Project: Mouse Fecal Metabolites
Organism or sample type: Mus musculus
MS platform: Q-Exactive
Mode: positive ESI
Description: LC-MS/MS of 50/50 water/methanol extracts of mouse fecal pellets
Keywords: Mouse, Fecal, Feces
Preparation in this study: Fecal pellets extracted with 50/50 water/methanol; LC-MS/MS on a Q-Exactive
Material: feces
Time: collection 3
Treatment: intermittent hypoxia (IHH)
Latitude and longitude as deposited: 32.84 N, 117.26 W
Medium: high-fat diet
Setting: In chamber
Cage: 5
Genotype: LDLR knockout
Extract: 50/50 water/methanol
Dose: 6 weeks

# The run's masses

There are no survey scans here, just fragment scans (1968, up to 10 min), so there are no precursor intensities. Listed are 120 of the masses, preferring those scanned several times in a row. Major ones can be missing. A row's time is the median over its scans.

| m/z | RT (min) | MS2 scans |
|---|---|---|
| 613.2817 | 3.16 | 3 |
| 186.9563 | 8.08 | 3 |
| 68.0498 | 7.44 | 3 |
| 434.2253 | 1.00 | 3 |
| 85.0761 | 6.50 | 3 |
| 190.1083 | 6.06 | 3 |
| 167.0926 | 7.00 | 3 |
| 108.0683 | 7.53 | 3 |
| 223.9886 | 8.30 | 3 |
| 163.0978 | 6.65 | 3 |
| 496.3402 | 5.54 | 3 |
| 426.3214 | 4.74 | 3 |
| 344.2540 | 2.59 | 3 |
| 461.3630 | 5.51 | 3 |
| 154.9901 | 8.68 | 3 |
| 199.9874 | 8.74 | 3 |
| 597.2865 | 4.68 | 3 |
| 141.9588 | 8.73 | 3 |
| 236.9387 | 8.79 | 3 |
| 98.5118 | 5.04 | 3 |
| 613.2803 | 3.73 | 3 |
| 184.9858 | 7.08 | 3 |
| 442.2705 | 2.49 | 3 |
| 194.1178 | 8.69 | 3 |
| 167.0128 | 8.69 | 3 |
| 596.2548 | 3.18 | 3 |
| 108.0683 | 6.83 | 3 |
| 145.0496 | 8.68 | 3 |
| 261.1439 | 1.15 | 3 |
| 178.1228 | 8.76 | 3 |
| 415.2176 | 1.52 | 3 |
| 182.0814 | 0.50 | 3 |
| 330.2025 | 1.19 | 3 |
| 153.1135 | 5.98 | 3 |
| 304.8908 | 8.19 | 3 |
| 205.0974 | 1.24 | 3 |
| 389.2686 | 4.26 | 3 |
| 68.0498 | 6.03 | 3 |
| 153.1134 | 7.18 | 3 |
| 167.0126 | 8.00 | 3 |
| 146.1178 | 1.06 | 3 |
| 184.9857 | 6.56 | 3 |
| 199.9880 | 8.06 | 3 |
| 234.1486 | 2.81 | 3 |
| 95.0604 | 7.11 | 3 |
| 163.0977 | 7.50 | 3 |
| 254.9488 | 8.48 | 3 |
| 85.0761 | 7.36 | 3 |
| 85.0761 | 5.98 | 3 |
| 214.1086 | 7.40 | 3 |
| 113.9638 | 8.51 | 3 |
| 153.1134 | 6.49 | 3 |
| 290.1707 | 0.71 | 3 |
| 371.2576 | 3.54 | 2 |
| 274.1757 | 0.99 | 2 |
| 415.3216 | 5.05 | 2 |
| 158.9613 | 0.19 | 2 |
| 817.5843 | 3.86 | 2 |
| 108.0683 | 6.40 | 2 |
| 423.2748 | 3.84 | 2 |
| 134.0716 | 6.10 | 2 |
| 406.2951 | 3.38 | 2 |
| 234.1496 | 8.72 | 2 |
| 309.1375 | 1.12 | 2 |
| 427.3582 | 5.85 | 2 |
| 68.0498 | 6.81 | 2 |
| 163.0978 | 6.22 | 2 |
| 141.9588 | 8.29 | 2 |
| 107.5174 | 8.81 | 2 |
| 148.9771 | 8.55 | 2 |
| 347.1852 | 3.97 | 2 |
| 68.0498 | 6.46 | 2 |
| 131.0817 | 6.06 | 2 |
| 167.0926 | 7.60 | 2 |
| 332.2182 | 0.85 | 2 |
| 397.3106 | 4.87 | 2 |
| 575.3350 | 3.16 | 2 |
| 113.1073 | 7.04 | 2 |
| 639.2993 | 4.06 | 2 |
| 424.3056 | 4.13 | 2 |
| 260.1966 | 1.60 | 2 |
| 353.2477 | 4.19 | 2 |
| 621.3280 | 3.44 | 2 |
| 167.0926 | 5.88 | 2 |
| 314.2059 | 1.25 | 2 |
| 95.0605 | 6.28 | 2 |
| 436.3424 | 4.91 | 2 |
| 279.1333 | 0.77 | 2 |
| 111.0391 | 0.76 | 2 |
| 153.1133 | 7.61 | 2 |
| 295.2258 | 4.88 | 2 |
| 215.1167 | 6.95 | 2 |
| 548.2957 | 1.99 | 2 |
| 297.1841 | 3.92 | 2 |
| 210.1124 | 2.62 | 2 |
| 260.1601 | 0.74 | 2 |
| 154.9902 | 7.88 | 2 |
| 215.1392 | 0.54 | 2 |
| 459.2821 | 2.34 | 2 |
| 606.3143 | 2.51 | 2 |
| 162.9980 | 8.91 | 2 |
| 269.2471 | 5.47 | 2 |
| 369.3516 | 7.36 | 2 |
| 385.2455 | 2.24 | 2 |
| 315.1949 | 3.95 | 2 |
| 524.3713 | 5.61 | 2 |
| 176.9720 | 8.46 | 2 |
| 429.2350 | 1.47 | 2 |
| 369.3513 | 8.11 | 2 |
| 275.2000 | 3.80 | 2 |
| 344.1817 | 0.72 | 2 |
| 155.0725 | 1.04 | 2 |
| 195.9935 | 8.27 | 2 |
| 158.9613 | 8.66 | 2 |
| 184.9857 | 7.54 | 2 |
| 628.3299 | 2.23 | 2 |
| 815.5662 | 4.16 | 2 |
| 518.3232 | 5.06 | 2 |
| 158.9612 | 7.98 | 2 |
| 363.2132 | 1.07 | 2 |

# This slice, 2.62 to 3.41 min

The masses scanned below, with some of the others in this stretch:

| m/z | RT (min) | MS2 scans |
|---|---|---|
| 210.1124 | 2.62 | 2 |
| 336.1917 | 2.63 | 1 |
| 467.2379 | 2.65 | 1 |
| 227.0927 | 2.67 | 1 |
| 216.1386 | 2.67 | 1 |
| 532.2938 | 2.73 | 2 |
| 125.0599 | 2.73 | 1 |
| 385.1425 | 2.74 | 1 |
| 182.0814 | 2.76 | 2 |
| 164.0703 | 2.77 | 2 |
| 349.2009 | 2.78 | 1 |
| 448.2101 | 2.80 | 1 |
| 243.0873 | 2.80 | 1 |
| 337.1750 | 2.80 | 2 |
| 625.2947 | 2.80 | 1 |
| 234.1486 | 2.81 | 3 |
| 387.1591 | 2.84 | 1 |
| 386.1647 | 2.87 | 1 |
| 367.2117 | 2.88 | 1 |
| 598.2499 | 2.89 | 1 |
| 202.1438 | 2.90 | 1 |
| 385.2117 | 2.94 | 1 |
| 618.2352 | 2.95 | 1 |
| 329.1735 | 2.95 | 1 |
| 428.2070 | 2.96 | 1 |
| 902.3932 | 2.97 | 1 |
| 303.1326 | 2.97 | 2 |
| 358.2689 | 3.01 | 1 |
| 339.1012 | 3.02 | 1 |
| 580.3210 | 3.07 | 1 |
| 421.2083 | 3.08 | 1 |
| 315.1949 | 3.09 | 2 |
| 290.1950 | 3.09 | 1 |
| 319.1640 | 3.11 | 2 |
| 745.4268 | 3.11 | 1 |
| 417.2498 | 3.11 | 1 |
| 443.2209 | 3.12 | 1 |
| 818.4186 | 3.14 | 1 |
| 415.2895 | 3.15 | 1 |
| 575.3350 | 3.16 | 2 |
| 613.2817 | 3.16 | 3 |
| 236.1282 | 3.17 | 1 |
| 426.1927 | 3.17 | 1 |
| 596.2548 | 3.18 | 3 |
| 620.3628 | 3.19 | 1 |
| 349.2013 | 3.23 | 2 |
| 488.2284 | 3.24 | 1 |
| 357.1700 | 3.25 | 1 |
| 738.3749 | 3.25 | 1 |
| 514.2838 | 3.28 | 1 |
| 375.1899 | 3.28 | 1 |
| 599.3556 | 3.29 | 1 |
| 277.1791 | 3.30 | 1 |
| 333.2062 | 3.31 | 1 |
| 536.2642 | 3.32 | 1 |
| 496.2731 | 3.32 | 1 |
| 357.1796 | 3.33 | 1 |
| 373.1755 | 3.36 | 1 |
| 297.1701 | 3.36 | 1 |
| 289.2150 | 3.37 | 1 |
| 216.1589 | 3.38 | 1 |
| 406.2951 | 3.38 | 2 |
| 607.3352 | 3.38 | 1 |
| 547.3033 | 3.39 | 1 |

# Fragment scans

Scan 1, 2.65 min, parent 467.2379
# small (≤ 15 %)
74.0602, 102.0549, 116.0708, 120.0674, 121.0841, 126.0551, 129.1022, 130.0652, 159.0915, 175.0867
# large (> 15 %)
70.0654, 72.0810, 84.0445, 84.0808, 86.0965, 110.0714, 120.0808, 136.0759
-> Small ions: 159.0915 C10H11N2+, 130.0652 C9H8N+, 120.0808 C8H10N+, 116.0708 C5H10NO2+, 102.0549 C4H8NO2+, 86.0965 C5H12N+, 84.0808 C5H10N+, 84.0445 C4H6NO+, 74.0602 C3H8NO+, 72.0810 C4H10N+, 70.0654 C4H8N+.

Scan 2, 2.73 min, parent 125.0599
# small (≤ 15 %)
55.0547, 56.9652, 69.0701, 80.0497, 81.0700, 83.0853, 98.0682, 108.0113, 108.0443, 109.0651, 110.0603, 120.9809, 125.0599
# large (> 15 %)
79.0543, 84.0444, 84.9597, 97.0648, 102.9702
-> Ion formula C7H9O2+; adduct and structure open. This scan alone may not settle the call. Some main peaks are unassigned, so the spectrum may be mixed.

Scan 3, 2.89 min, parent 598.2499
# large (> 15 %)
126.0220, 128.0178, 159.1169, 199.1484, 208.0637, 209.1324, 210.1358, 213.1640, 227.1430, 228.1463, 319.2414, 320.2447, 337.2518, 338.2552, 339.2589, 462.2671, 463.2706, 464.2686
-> Small ions: 159.1169 C12H15+.

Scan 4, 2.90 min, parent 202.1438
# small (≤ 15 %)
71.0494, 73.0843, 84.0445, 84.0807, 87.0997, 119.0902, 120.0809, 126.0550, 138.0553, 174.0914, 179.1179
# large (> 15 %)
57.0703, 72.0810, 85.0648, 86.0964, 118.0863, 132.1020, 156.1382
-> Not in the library, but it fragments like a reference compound (CCCC(NC(=O)CC)C(=O)O) offset by +28.0313 = +C2H4. That gives C10H19NO3 ([M+H]+). The formula is firmer than the structure.
Peak formulas, by exact mass:
156.1382 C9H18NO+
132.1020 C6H14NO2+
118.0863 C5H12NO2+
86.0964 C5H12N+
85.0648 C5H9O+
84.0807 C5H10N+
72.0810 C4H10N+
71.0494 C4H7O+
57.0703 C4H9+

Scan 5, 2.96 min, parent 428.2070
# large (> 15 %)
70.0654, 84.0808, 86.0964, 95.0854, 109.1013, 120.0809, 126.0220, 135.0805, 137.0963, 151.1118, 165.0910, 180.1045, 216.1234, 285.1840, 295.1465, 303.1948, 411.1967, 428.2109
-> Small ions: 120.0809 C8H10N+, 109.1013 C8H13+, 95.0854 C7H11+, 86.0964 C5H12N+, 84.0808 C5H10N+, 70.0654 C4H8N+. Formula candidates: C21H34NO6S+, score 0.14.

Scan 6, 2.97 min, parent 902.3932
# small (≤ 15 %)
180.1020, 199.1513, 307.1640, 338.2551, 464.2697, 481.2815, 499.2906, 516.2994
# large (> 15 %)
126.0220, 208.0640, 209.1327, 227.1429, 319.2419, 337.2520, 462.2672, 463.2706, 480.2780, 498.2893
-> No annotation.

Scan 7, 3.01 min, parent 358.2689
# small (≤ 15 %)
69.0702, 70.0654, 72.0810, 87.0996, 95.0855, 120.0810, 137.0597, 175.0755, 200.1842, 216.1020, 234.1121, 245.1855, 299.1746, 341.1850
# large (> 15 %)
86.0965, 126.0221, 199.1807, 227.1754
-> Ion C18H36N3O4+, likely [M+H]+ of C18H35N3O4; structure open.
Possible structures for C18H35N3O4 [M+H]+ (probability):
Leu-leu-leu, CC(C)CC(N)C(=O)NC(CC(C)C)C(=O)NC(CC(C)C)C(=O)O, p=0.15
Ile-Ile-Ile, CCC(C)C(N)C(=O)NC(C(=O)NC(C(=O)O)C(C)CC)C(C)CC, p=0.04
something else, p=0.81
Peak formulas, by exact mass:
245.1855 C12H25N2O3+
227.1754 C12H23N2O2+
199.1807 C11H23N2O+
175.0755 C11H11O2+
86.0965 C5H12N+
72.0810 C4H10N+
70.0654 C4H8N+
69.0702 C5H9+

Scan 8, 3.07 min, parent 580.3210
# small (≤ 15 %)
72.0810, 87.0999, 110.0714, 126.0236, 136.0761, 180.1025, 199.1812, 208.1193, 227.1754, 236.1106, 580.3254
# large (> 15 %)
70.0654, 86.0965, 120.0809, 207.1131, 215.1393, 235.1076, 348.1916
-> Small ions: 120.0809 C8H10N+, 86.0965 C5H12N+, 72.0810 C4H10N+, 70.0654 C4H8N+.

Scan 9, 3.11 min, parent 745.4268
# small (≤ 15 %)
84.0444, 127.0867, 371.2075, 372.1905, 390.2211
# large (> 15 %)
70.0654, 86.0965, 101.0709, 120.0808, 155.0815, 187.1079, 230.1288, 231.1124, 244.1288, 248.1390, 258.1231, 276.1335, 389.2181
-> Best ion formula, uncertain: C36H57N8O9+.
Peak formulas, by exact mass:
276.1335 C14H18N3O3+
258.1231 C14H16N3O2+
248.1390 C13H18N3O2+
244.1288 C10H18N3O4+
231.1124 C13H15N2O2+
230.1288 C13H16N3O+
187.1079 C8H15N2O3+
155.0815 C7H11N2O2+
127.0867 C6H11N2O+
120.0808 C8H10N+
101.0709 C4H9N2O+
86.0965 C5H12N+
84.0444 C4H6NO+
70.0654 C4H8N+

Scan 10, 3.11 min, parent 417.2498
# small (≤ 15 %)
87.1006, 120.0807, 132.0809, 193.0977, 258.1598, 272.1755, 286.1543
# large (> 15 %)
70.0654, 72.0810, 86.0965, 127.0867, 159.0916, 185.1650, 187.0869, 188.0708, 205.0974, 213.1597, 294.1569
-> [M+H]+ of C22H32N4O4; a weak lead is CC(C)CC(NC(=O)C(N)C(C)C)C(=O)NC(Cc1c[nH]c2ccccc12)C(=O)O or something close to it.
Possible structures for C22H32N4O4 [M+H]+ (probability):
CC(C)CC(NC(=O)C(N)C(C)C)C(=O)NC(Cc1c[nH]c2ccccc12)C(=O)O, p=0.14
CCC(C)C(NC(=O)C(N)C(C)C)C(=O)NC(Cc1c[nH]c2ccccc12)C(=O)O, p=0.05
something else, p=0.81
Peak formulas, by exact mass:
294.1569 C15H22N2O4+•
286.1543 C16H20N3O2+
272.1755 C16H22N3O+
258.1598 C15H20N3O+
213.1597 C11H21N2O2+
205.0974 C11H13N2O2+
193.0977 C10H13N2O2+
188.0708 C11H10NO2+
187.0869 C11H11N2O+
185.1650 C10H21N2O+
159.0916 C10H11N2+
132.0809 C9H10N+
127.0867 C6H11N2O+
120.0807 C8H10N+
86.0965 C5H12N+
72.0810 C4H10N+
70.0654 C4H8N+

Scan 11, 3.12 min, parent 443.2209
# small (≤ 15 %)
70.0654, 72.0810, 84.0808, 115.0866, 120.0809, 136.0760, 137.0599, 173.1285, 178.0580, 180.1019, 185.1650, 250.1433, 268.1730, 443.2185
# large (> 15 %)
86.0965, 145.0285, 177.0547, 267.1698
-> Ion formula C24H31N2O6+; adduct and structure open.
Peak formulas, by exact mass:
443.2185 C24H31N2O6+ (precursor)
267.1698 C14H23N2O3+
250.1433 C14H20NO3+
177.0547 C10H9O3+
145.0285 C9H5O2+
120.0809 C8H10N+
86.0965 C5H12N+
72.0810 C4H10N+

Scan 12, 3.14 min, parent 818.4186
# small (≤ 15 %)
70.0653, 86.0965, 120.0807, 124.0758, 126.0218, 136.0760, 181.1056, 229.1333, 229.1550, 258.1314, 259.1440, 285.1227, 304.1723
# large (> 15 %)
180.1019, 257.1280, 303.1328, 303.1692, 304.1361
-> Small ions: 86.0965 C5H12N+, 70.0653 C4H8N+.

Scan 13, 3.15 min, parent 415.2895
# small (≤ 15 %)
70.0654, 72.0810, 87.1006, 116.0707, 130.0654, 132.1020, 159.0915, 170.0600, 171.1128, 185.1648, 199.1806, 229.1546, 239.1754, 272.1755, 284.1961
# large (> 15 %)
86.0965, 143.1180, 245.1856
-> [M+H]+ of C20H38N4O5; a weak lead is CC(C)CC(NC(=O)C(CC(C)C)NC(=O)C(NC(=O)C(C)N)C(C)C)C(=O)O or something close to it. Class: Polypeptides.
Peak formulas, by exact mass:
284.1961 C14H26N3O3+
245.1856 C12H25N2O3+
229.1546 C11H21N2O3+
171.1128 C8H15N2O2+
170.0600 C11H8NO+
159.0915 C10H11N2+
143.1180 C7H15N2O+
86.0965 C5H12N+
72.0810 C4H10N+
70.0654 C4H8N+

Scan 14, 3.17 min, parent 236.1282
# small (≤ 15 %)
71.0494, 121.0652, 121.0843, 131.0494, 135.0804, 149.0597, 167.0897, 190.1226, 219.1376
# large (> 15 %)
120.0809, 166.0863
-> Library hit: Phe-C4:0; C13H17NO3; [M+H]+; CCCC(=O)NC(Cc1ccccc1)C(=O)O.
Peak formulas, by exact mass:
190.1226 C12H16NO+
166.0863 C9H12NO2+ from *NC(Cc1ccccc1)C(=O)O
149.0597 C9H9O2+ from *C(Cc1ccccc1)C(=O)O
131.0494 C9H7O+
120.0809 C8H10N+ phenylalanine immonium
71.0494 C4H7O+ from *C(=O)CCC

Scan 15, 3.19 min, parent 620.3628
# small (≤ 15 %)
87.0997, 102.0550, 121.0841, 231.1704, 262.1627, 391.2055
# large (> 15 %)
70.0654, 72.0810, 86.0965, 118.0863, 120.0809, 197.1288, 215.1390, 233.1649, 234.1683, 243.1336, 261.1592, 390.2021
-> Ion C31H50N5O8+, likely [M+H]+ of C31H49N5O8; structure open.
Possible structures for C31H49N5O8 [M+H]+ (probability):
CCC(C)C(NC(=O)C(N)Cc1ccccc1)C(=O)NC(CCC(=O)O)C(=O)NC(C(=O)NC(C(=O)O)C(C)C)C(C)CC (in silico), p=0.11
CC(C)CC(NC(=O)C(N)Cc1ccccc1)C(=O)NC(CCC(=O)O)C(=O)NC(CC(C)C)C(=O)NC(C(=O)O)C(C)C (in silico), p=0.03
CCC(C)C(NC(=O)C(CCC(=O)O)NC(=O)C(CC(C)C)NC(=O)C(N)Cc1ccccc1)C(=O)NC(C(=O)O)C(C)C (in silico), p=0.03
something else, p=0.83
Peak formulas, by exact mass:
390.2021 C20H28N3O5+
261.1592 C15H21N2O2+
243.1336 C11H19N2O4+
233.1649 C14H21N2O+
231.1704 C11H23N2O3+
215.1390 C10H19N2O3+
197.1288 C10H17N2O2+
120.0809 C8H10N+
118.0863 C5H12NO2+
102.0550 C4H8NO2+
86.0965 C5H12N+
72.0810 C4H10N+
70.0654 C4H8N+

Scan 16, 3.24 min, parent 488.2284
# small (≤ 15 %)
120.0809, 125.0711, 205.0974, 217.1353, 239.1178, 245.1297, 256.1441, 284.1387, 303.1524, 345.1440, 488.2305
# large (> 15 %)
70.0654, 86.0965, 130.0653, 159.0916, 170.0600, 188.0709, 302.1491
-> Likely NC(Cc1c[nH]c2ccccc12)C(=O)N1CCCC1C(=O)NC(Cc1c[nH]c2ccccc12)C(=O)O or a close isomer (C27H29N5O4, [M+H]+).
Peak formulas, by exact mass:
488.2305 C27H30N5O4+ (precursor)
302.1491 C16H20N3O3+
284.1387 C16H18N3O2+
256.1441 C15H18N3O+
245.1297 C14H17N2O2+
239.1178 C15H15N2O+
205.0974 C11H13N2O2+
188.0709 C11H10NO2+
170.0600 C11H8NO+
159.0916 C10H11N2+
130.0653 C9H8N+
125.0711 C6H9N2O+
120.0809 C8H10N+
86.0965 C5H12N+
70.0654 C4H8N+

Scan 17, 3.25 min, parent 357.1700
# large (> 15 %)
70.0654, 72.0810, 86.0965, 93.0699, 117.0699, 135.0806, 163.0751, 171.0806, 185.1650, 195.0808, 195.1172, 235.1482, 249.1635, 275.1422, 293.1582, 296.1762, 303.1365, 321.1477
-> Likely calcium adduct ion: CaC13H30N2O5Na+.

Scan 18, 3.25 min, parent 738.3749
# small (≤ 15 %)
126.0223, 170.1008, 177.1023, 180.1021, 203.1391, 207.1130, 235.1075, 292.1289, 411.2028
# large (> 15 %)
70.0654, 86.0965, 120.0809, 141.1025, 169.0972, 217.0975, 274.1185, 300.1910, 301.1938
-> Small ions: 120.0809 C8H10N+, 86.0965 C5H12N+, 70.0654 C4H8N+.

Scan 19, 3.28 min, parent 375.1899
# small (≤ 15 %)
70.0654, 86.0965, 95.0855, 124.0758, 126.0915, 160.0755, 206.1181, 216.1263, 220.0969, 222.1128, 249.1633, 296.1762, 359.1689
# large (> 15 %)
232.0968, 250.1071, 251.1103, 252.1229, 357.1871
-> Small ions: 86.0965 C5H12N+, 70.0654 C4H8N+.

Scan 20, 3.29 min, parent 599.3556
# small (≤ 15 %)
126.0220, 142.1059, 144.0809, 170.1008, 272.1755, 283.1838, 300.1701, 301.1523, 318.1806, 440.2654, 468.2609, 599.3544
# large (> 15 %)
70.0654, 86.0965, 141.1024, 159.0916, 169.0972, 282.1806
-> [M+H]+ of C31H46N6O6; a weak lead is CCC(C)C(NC(=O)C(C)NC(=O)C1CCCN1C(=O)C(N)Cc1c[nH]c2ccccc12)C(=O)NC(CC(C)C)C(=O)O or something close to it. Class: Polypeptides.
Peak formulas, by exact mass:
599.3544 C31H47N6O6+ (precursor)
318.1806 C17H24N3O3+
300.1701 C17H22N3O2+
282.1806 C14H24N3O3+
272.1755 C16H22N3O+
169.0972 C8H13N2O2+
159.0916 C10H11N2+
141.1024 C7H13N2O+
86.0965 C5H12N+
70.0654 C4H8N+

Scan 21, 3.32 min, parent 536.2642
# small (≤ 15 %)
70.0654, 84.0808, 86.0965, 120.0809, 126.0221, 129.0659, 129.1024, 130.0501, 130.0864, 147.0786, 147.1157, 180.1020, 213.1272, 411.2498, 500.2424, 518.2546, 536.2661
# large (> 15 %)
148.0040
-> Ion C26H43NNaO7S+, likely [M+Na]+ of C26H43NO7S; structure open. Class: Steroids and steroid derivatives.
Possible structures for C26H43NO7S [M+Na]+ (probability):
7-oxo-taurodeoxycholate, CC(CCC(=O)NCCS(=O)(=O)O)C1CCC2C3C(=O)CC4CC(O)CCC4(C)C3CC(O)C12C, p=0.10
something else, p=0.90
Peak formulas, by exact mass:
536.2661 C26H43NNaO7S+ (precursor)
518.2546 C26H41NNaO6S+
411.2498 C24H36NaO4+
180.1020 C10H14NO2+
147.0786 C8H12NaO+
130.0864 C6H12NO2+
130.0501 C5H8NO3+
126.0221 C2H8NO3S+
120.0809 C8H10N+
86.0965 C5H12N+
84.0808 C5H10N+
70.0654 C4H8N+

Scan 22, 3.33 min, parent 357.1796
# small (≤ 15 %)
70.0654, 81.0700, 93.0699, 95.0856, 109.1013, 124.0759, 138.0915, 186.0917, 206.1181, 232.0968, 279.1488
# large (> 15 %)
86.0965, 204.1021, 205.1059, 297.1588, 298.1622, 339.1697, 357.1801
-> Neutral losses: H2O to 339.1697, C2H4O2 to 297.1588. Formula candidates: C20H25N2O4+, score 0.62. Top candidate: [M+H]+ of C20H24N2O4. Under C20H25N2O4+: assigned product ions: 339.1697 C20H23N2O3+, 297.1588 C18H21N2O2+, 279.1488 C18H19N2O+, 232.0968 C13H14NO3+, 206.1181 C12H16NO2+, 204.1021 C12H14NO2+, 186.0917 C12H12NO+, 138.0915 C8H12NO+, 124.0759 C7H10NO+, 109.1013 C8H13+, 95.0856 C7H11+, 93.0699 C7H9+, 86.0965 C5H12N+, 81.0700 C6H9+, 70.0654 C4H8N+.

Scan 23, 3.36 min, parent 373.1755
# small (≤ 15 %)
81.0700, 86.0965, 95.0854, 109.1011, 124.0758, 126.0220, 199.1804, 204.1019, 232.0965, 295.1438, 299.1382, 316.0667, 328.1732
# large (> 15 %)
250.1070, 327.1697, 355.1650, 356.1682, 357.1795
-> Best ion formula, uncertain: C20H25N2O5+.
Peak formulas, by exact mass:
355.1650 C20H23N2O4+
327.1697 C19H23N2O3+
295.1438 C18H19N2O2+
250.1070 C13H16NO4+
232.0965 C13H14NO3+
204.1019 C12H14NO2+
124.0758 C7H10NO+
86.0965 C5H12N+

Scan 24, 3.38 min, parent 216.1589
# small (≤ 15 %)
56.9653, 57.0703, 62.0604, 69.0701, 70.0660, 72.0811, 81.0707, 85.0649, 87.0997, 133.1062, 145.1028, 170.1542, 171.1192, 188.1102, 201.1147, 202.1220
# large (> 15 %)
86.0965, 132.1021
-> Ion C11H22NO3+, likely [M+H]+ of C11H21NO3; structure open. Class: Carboxylic acids and derivatives.
Possible structures for C11H21NO3 [M+H]+ (probability):
4-methyl-2-(3-methylbutanoylamino)pentanoic acid, CC(C)CC(=O)NC(CC(C)C)C(=O)O (in silico), p=0.05
4-methyl-2-(2-methylbutanoylamino)pentanoic acid, CCC(C)C(=O)NC(CC(C)C)C(=O)O, p=0.05
something else, p=0.90
Peak formulas, by exact mass:
170.1542 C10H20NO+
132.1021 C6H14NO2+
86.0965 C5H12N+
85.0649 C5H9O+
57.0703 C4H9+

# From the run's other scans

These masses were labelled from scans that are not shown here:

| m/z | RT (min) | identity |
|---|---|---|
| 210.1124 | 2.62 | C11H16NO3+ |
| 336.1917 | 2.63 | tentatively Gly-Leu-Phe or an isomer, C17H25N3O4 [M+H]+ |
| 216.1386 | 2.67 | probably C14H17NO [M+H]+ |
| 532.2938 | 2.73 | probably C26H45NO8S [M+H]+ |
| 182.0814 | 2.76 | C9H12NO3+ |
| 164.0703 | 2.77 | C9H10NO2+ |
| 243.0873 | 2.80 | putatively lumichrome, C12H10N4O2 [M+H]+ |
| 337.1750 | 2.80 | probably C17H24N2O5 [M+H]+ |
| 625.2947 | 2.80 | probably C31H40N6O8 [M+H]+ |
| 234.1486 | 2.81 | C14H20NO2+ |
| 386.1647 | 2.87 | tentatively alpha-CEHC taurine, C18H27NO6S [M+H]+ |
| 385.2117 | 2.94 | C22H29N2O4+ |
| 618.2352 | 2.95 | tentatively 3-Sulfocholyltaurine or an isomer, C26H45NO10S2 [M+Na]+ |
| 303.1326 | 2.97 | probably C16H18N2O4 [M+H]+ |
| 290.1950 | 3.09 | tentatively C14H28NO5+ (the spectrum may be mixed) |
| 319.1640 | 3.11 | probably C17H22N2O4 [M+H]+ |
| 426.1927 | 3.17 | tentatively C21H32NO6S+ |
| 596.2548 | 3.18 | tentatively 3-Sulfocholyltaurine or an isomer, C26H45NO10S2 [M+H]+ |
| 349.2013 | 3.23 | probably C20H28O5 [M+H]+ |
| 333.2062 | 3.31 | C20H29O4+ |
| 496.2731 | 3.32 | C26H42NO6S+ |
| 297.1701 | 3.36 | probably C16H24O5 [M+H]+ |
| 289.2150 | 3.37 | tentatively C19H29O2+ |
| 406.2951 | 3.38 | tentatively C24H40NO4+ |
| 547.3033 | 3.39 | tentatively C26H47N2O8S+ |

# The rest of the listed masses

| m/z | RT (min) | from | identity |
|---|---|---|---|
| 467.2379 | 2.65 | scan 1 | unknown |
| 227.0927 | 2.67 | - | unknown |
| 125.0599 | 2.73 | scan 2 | probably C7H9O2+ (the spectrum may be mixed) |
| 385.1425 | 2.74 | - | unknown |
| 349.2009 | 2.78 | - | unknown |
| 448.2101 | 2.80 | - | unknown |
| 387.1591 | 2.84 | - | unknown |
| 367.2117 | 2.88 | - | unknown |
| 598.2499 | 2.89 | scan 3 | unknown |
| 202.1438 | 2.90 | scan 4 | probably C10H19NO3 [M+H]+ |
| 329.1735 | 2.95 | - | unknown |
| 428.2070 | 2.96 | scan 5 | unknown |
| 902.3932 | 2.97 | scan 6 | unknown |
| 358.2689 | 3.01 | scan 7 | probably C18H35N3O4 [M+H]+ |
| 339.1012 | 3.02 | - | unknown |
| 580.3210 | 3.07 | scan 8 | unknown |
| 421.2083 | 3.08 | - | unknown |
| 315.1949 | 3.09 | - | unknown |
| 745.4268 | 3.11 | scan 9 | tentatively C36H57N8O9+ |
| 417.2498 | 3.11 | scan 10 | tentatively CC(C)CC(NC(=O)C(N)C(C)C)C(=O)NC(Cc1c[nH]c2ccccc12)C(=O)O or an isomer, C22H32N4O4 [M+H]+ |
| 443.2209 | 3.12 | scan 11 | C24H31N2O6+ |
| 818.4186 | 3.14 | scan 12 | unknown |
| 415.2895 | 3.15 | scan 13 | tentatively CC(C)CC(NC(=O)C(CC(C)C)NC(=O)C(NC(=O)C(C)N)C(C)C)C(=O)O or an isomer, C20H38N4O5 [M+H]+ |
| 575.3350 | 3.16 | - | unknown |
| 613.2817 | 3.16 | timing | probably [M+NH4]+ of the molecule that gives 596.2548 (tentatively 3-Sulfocholyltaurine or an isomer) |
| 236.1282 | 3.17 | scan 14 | putatively Phe-C4:0, C13H17NO3 [M+H]+ |
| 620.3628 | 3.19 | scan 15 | probably C31H49N5O8 [M+H]+ |
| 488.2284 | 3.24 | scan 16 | likely NC(Cc1c[nH]c2ccccc12)C(=O)N1CCCC1C(=O)NC(Cc1c[nH]c2ccccc12)C(=O)O or an isomer, C27H29N5O4 [M+H]+ |
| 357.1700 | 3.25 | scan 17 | probably a calcium adduct ion |
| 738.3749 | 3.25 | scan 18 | unknown |
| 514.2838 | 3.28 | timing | probably [M+H]+ of the molecule that gives 536.2642 (C26H43NO7S) |
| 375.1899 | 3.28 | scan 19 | unknown |
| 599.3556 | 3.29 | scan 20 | tentatively CCC(C)C(NC(=O)C(C)NC(=O)C1CCCN1C(=O)C(N)Cc1c[nH]c2ccccc12)C(=O)NC(CC(C)C)C(=O)O or an isomer, C31H46N6O6 [M+H]+ |
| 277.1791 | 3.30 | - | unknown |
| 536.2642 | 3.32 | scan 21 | probably C26H43NO7S [M+Na]+ |
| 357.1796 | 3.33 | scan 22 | unknown |
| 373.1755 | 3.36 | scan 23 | tentatively C20H25N2O5+ |
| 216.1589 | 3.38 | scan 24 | probably C11H21NO3 [M+H]+ |
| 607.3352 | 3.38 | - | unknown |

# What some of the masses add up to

- At 3.18 min, 2 masses probably come from one molecule, tentatively 3-Sulfocholyltaurine or an isomer (C26H45NO10S2): 596.2548 [M+H]+ and 613.2817 [M+NH4]+.
- At 3.32 min, 2 masses probably come from one molecule, C26H43NO7S: 536.2642 [M+Na]+ and 514.2838 [M+H]+.